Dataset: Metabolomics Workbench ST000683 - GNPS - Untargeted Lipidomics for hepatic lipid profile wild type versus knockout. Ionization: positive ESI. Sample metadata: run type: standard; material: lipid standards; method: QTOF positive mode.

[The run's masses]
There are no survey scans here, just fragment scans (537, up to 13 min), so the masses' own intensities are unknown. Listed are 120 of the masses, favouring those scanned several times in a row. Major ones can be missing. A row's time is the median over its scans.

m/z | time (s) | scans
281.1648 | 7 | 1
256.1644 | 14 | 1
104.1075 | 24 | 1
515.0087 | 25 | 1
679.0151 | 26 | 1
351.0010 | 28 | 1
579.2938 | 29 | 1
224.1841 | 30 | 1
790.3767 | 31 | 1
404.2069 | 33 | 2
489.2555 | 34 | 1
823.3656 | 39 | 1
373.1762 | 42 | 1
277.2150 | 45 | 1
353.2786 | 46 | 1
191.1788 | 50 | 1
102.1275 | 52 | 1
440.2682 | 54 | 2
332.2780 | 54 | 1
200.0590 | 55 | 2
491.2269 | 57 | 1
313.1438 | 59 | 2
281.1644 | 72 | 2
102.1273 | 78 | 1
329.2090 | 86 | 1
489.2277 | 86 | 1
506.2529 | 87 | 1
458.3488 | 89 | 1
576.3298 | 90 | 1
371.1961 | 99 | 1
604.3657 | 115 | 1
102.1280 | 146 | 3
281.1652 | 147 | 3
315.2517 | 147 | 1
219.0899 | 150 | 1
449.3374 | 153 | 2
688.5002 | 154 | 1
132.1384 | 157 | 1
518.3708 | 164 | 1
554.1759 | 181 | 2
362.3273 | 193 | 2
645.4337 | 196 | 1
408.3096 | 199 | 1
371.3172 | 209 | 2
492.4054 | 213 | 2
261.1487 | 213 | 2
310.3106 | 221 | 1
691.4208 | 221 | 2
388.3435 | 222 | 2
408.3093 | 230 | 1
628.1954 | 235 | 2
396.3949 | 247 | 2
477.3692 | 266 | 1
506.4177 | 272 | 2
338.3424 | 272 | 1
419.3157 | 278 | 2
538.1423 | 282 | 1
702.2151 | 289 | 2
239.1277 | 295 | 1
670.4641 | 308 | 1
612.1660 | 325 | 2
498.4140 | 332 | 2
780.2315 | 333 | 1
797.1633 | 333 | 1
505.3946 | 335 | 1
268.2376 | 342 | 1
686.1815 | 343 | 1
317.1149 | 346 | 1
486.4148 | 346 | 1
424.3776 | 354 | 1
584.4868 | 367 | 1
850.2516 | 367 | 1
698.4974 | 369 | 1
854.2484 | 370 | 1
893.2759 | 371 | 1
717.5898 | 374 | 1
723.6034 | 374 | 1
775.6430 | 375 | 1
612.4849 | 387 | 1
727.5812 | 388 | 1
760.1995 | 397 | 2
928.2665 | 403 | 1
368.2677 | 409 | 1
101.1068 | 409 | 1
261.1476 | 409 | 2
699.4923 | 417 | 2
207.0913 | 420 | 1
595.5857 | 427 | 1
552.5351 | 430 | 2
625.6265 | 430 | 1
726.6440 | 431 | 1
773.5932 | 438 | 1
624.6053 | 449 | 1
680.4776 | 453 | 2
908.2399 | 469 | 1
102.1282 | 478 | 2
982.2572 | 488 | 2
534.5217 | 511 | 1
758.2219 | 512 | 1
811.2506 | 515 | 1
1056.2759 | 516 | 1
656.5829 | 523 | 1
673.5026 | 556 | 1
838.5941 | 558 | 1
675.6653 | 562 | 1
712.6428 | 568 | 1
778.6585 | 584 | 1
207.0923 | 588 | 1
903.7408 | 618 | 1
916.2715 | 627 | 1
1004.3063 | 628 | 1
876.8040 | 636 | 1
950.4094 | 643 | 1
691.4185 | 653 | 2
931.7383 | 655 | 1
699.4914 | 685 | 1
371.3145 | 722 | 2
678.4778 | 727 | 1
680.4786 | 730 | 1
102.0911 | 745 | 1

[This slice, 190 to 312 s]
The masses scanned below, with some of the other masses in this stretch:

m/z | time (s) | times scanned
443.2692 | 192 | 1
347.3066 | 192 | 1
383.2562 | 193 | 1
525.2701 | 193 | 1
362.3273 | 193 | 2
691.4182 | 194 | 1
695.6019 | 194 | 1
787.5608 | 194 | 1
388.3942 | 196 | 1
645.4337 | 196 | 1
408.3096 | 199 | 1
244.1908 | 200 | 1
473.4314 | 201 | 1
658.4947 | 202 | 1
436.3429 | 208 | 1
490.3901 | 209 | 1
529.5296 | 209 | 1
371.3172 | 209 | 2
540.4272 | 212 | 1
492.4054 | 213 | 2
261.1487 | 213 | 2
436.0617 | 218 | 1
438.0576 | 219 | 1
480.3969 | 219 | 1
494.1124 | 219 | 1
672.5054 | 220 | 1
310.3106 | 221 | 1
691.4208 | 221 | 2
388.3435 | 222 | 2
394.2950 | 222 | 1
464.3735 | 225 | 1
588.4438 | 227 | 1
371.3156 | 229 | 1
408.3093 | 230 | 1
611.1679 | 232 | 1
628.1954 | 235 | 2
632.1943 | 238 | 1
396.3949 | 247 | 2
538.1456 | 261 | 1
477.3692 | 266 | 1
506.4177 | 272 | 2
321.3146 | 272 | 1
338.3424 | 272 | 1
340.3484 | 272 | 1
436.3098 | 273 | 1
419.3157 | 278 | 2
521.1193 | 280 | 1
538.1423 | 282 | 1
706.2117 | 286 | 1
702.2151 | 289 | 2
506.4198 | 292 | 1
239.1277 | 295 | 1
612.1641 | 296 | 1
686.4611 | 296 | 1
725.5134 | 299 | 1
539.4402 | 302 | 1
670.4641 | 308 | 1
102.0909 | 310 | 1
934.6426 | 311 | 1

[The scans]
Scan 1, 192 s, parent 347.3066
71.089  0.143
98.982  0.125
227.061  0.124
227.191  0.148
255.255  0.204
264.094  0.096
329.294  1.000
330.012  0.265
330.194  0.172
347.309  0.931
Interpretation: Precursor loses H2O to 329.294. Ranked ion formulas (unconfirmed): C22H39N2O+ 0.72. Top candidate: [M+H]+ of C22H38N2O. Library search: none.

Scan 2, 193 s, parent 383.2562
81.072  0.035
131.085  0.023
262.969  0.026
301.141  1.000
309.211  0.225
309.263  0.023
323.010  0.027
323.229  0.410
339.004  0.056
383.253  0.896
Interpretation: The ion is C20H40KO4+. Another ion of the same compound would help confirm this.

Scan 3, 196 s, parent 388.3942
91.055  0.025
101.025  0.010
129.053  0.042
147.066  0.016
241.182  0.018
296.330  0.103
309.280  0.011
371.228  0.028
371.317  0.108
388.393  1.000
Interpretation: The ion is C27H50N+.

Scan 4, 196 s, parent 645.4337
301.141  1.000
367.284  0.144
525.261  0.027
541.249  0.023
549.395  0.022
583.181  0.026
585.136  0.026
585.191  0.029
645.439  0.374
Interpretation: Ranked ion formulas (unconfirmed): C38H61O8+ 0.12. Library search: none.

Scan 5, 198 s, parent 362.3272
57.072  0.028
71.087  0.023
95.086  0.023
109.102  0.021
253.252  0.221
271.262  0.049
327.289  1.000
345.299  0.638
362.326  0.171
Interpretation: Probably MG 17:0, C20H40O4, as [M+NH4]+.
Assigned peaks:
253.252 = C17H33O+
271.262 = C17H35O2+ loss of C3H9NO2
327.289 = C20H39O3+ loss of H2O + NH3
345.299 = C20H41O4+ loss of NH3
362.326 = C20H44NO4+ (precursor)

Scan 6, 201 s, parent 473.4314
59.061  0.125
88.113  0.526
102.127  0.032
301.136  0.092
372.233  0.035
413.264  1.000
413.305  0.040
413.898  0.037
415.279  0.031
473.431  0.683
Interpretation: Fragments with one fitting formula: 88.113 C5H14N+, 59.061 C2H7N2+. No confident formula. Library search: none.

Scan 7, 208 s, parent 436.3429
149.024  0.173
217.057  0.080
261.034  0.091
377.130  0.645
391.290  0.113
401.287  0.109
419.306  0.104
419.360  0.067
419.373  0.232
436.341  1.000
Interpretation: Ion formula probably C26H46NO4+. This scan alone may not settle the call.

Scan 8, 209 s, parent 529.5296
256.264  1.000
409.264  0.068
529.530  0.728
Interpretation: Ranked ion formulas (unconfirmed): C32H69N2O3+ 0.36. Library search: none.

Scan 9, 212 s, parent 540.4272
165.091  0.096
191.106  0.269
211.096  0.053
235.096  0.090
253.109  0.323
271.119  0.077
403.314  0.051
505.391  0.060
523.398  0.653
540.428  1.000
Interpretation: Ion formula probably C31H58NO6+.
Assigned peaks:
165.091 = C10H13O2+
191.106 = C12H15O2+
211.096 = C11H15O4+
235.096 = C13H15O4+
253.109 = C13H17O5+
271.119 = C13H19O6+
505.391 = C31H53O5+ loss of H2O + NH3
523.398 = C31H55O6+ loss of NH3
540.428 = C31H58NO6+ (precursor)

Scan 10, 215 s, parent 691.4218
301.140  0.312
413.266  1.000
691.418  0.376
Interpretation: Ion formula probably C40H60NaO8+. This scan alone may not settle the call.
Assigned peaks:
301.140 = C16H22NaO4+
691.418 = C40H60NaO8+ (precursor)

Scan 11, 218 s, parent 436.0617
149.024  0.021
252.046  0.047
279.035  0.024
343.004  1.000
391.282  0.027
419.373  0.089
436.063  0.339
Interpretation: [M+H]+ of C23H15Cl2N3O2; best candidate, uncertain: O=C(Nc1ccccc1)c1cc2ccccc2c(N=Nc2cc(Cl)ccc2Cl)c1O. Likely class: Naphthalenes.
Chance of each structure for C23H15Cl2N3O2 [M+H]+:
56% O=C(Nc1ccccc1)c1cc2ccccc2c(N=Nc2cc(Cl)ccc2Cl)c1O
44% not listed
Assigned peaks:
343.004 = C17H9Cl2N2O2+ loss of C6H7N
436.063 = C23H16Cl2N3O2+ (precursor)

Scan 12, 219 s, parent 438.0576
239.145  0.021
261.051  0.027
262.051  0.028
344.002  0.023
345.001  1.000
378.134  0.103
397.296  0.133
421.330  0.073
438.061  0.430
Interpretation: Ion formula probably C23H16Cl2N3O2+. What was isolated is the M+2 isotope of that ion.

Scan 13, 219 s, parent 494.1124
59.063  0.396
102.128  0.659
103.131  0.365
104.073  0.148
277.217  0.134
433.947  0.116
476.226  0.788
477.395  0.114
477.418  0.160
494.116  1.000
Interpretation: Fragments with one fitting formula: 102.128 C6H16N+. No confident formula. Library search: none.

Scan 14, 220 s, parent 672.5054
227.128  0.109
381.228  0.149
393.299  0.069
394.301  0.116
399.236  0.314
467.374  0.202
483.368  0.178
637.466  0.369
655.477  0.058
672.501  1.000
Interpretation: Ion formula probably C37H70NO9+.
Assigned peaks:
227.128 = C12H19O4+
393.299 = C24H41O4+
399.236 = C21H35O7+
467.374 = C28H51O5+
483.368 = C28H51O6+
637.466 = C37H65O8+ loss of H2O + NH3
655.477 = C37H67O9+ loss of NH3
672.501 = C37H70NO9+ (precursor)

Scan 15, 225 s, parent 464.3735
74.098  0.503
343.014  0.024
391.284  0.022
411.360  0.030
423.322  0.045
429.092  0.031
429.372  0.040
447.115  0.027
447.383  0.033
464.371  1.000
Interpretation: Ion formula probably C28H50NO4+.
Assigned peaks:
74.098 = C4H12N+
391.284 = C24H39O4+ loss of C4H11N
464.371 = C28H50NO4+ (precursor)

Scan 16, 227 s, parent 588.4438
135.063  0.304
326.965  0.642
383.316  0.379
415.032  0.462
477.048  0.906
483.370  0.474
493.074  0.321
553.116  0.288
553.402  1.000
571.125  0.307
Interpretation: Ion formula probably C32H62NO8+. This spectrum alone may not be enough to confirm it.

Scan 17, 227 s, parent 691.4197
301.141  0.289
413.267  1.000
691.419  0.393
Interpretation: Ion formula probably C40H60NaO8+. This scan alone may not settle the call.

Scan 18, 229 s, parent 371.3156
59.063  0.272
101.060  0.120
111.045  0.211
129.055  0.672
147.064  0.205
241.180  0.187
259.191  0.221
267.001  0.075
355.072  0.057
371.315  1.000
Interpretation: [M+H]+ of C22H42O4; best candidate, uncertain: Di(2-ethylhexyl) adipate, CCCCC(CC)COC(=O)CCCCC(=O)OCC(CC)CCCC. Likely class: Fatty Acyls.
Chance of each structure for C22H42O4 [M+H]+:
56% Di(2-ethylhexyl) adipate, CCCCC(CC)COC(=O)CCCCC(=O)OCC(CC)CCCC
12% Dioctyl adipate, CCCCCCCCOC(=O)CCCCC(=O)OCCCCCCCC
4% bis(6-methylheptyl) hexanedioate, CC(C)CCCCCOC(=O)CCCCC(=O)OCCCCCC(C)C
28% not listed
Assigned peaks:
101.060 = C5H9O2+
111.045 = C6H7O2+
129.055 = C6H9O3+
147.064 = C6H11O4+
241.180 = C14H25O3+
259.191 = C14H27O4+
371.315 = C22H43O4+ (precursor)

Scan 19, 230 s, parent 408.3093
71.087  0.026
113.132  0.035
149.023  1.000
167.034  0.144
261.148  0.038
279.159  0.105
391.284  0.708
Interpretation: Ion C24H42NO4+, likely [M+NH4]+ of C24H38O4; structure open. Likely class: Benzene and substituted derivatives.
Assigned peaks:
149.023 = C8H5O3+
167.034 = C8H7O4+
279.159 = C16H23O4+
391.284 = C24H39O4+ loss of NH3

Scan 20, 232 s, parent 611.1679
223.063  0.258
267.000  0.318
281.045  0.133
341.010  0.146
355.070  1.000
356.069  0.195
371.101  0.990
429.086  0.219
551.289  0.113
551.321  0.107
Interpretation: Ion formula probably C21H28N10O10P+. This spectrum alone may not be enough to confirm it.

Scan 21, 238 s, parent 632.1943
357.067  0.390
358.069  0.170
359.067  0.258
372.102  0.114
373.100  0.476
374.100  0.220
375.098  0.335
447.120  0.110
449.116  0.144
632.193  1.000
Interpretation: Ranked ion formulas (unconfirmed): C30H34NO14+ 0.21. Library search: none.

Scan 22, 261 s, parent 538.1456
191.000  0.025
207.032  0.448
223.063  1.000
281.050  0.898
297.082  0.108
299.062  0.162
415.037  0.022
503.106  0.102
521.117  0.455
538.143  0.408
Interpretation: Precursor loses NH3 to 521.117, H2O + NH3 to 503.106. No confident formula. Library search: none.

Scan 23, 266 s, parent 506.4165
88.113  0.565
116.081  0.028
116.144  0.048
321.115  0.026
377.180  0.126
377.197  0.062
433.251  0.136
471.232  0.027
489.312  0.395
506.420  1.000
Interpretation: Fragments with one fitting formula: 116.144 C7H18N+, 88.113 C5H14N+. No confident formula. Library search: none.

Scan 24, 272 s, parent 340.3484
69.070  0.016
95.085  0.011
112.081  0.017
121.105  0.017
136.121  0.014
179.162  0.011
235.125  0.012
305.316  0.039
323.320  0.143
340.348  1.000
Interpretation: Probably FA 22:1 amide, C22H43NO, as [M+H]+. What was isolated is the M+2 isotope of that ion.

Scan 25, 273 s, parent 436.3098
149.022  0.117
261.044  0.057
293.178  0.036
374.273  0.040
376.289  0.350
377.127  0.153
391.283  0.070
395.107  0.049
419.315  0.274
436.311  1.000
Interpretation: Precursor loses C2H4O2 to 376.289. No confident formula. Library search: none.

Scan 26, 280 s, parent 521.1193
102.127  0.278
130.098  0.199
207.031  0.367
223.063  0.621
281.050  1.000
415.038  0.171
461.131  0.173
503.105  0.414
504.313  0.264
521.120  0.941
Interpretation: Precursor loses H2O to 503.105. Fragments with one fitting formula: 102.127 C6H16N+. No confident formula. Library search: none.

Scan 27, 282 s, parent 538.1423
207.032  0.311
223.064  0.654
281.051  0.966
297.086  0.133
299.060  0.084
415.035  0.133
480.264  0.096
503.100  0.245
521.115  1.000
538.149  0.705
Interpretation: Reads as siloxane background ion.

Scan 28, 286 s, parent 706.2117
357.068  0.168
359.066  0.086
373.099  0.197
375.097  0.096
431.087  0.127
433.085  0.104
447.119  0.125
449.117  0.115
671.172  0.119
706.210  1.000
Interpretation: Precursor loses H2O + NH3 to 671.172. No confident formula. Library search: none.

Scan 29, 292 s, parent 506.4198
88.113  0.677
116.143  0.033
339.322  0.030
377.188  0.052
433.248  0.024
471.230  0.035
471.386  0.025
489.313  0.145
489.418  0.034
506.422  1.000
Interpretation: Fragments with one fitting formula: 88.113 C5H14N+. Ranked ion formulas (unconfirmed): C31H56NO4+ 0.33. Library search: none.

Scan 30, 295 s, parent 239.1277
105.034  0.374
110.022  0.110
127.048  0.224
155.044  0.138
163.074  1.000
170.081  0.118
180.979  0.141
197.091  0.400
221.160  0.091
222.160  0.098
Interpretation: Ion C13H19O4+, likely [M+H]+ of C13H18O4; structure open.
Chance of each structure for C13H18O4 [M+H]+:
10% 1-(2-hydroxypropoxy)propan-2-yl benzoate, CC(O)COCC(C)OC(=O)c1ccccc1
7% 1-(1-hydroxypropan-2-yloxy)propan-2-yl benzoate, CC(CO)OCC(C)OC(=O)c1ccccc1
83% not listed
Assigned peaks:
105.034 = C7H5O+
163.074 = C10H11O2+ loss of C3H8O2

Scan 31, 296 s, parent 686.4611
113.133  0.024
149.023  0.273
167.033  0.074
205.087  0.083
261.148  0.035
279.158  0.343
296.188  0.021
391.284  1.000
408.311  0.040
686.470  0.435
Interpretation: Ranked ion formulas (unconfirmed): C40H64NO8+ 0.25. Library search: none.

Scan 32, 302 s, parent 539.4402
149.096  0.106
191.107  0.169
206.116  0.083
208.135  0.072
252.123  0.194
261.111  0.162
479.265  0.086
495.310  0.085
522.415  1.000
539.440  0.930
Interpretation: Ion formula probably C31H59N2O5+.
Assigned peaks:
149.096 = C10H13O+
191.107 = C12H15O2+
206.116 = C12H16NO2+
252.123 = C13H18NO4+
261.111 = C15H17O4+
522.415 = C31H56NO5+ loss of NH3
539.440 = C31H59N2O5+ (precursor)

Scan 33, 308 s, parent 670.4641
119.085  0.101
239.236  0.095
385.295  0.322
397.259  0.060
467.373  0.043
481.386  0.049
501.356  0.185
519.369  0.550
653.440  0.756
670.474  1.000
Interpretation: Ion formula probably C40H64NO7+.
Assigned peaks:
119.085 = C9H11+
239.236 = C16H31O+
385.295 = C22H41O5+
397.259 = C22H37O6+
467.373 = C28H51O5+
481.386 = C29H53O5+
501.356 = C31H49O5+
519.369 = C31H51O6+
653.440 = C40H61O7+ loss of NH3
670.474 = C40H64NO7+ (precursor)

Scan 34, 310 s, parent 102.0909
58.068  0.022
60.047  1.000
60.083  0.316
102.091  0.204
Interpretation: Ion formula probably C5H12NO+.

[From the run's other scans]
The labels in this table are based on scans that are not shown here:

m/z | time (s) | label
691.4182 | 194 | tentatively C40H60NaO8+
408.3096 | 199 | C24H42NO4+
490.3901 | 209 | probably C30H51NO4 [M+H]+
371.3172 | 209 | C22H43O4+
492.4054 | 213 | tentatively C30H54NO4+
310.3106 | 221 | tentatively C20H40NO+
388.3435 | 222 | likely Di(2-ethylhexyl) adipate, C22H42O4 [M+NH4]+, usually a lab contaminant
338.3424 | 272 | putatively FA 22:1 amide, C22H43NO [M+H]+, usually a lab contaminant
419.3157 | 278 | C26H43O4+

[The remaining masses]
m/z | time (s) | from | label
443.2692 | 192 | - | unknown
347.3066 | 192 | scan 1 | unknown
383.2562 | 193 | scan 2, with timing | probably [M+K]+ of the molecule that gives 362.3273 (likely MG 17:0)
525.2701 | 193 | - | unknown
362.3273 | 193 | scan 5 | likely MG 17:0, C20H40O4 [M+NH4]+
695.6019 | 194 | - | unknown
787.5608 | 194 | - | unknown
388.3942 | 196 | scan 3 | probably C27H50N+
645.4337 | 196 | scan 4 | unknown
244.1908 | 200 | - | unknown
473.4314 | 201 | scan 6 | unknown
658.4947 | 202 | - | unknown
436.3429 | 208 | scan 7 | tentatively C26H46NO4+
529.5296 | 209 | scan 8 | unknown
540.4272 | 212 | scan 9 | tentatively C31H58NO6+
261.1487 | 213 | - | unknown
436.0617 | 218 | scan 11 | tentatively O=C(Nc1ccccc1)c1cc2ccccc2c(N=Nc2cc(Cl)ccc2Cl)c1O, C23H15Cl2N3O2 [M+H]+
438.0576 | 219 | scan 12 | perhaps an isotope peak of C23H16Cl2N3O2+
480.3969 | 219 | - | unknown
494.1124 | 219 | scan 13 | unknown
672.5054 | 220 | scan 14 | tentatively C37H70NO9+
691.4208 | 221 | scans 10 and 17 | tentatively C40H60NaO8+
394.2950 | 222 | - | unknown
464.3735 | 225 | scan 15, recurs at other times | tentatively C28H50NO4+ (perhaps background, or a peak's tail)
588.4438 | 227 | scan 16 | tentatively C32H62NO8+
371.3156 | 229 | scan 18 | tentatively Di(2-ethylhexyl) adipate, C22H42O4 [M+H]+, usually a lab contaminant
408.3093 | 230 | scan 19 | probably C24H38O4 [M+NH4]+
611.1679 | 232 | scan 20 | tentatively C21H28N10O10P+
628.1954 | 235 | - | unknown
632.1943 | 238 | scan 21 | unknown
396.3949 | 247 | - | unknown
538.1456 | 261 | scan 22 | unknown
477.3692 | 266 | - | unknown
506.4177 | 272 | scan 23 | unknown
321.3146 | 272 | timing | probably [M+H-NH3]+ of the molecule that gives 338.3424 (putatively FA 22:1 amide), usually a lab contaminant
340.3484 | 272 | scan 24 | perhaps an isotope peak of C22H44NO+
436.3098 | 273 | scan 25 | unknown
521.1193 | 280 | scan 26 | unknown
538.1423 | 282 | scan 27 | probably a siloxane background ion
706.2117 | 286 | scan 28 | unknown
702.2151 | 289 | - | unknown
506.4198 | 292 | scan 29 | unknown
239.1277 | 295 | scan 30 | probably C13H18O4 [M+H]+
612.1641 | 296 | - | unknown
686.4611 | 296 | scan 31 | unknown
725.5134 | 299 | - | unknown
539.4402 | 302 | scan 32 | tentatively C31H59N2O5+
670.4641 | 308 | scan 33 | tentatively C40H64NO7+
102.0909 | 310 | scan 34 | tentatively C5H12NO+
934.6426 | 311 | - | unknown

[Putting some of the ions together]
- At 193 s, 2 masses probably come from one molecule, likely MG 17:0 (C20H40O4): 362.3273 [M+NH4]+ and 383.2562 [M+K]+.
- At 272 s, 2 masses probably come from one molecule, putatively FA 22:1 amide (C22H43NO), usually a lab contaminant: 338.3424 [M+H]+ and 321.3146 [M+H-NH3]+.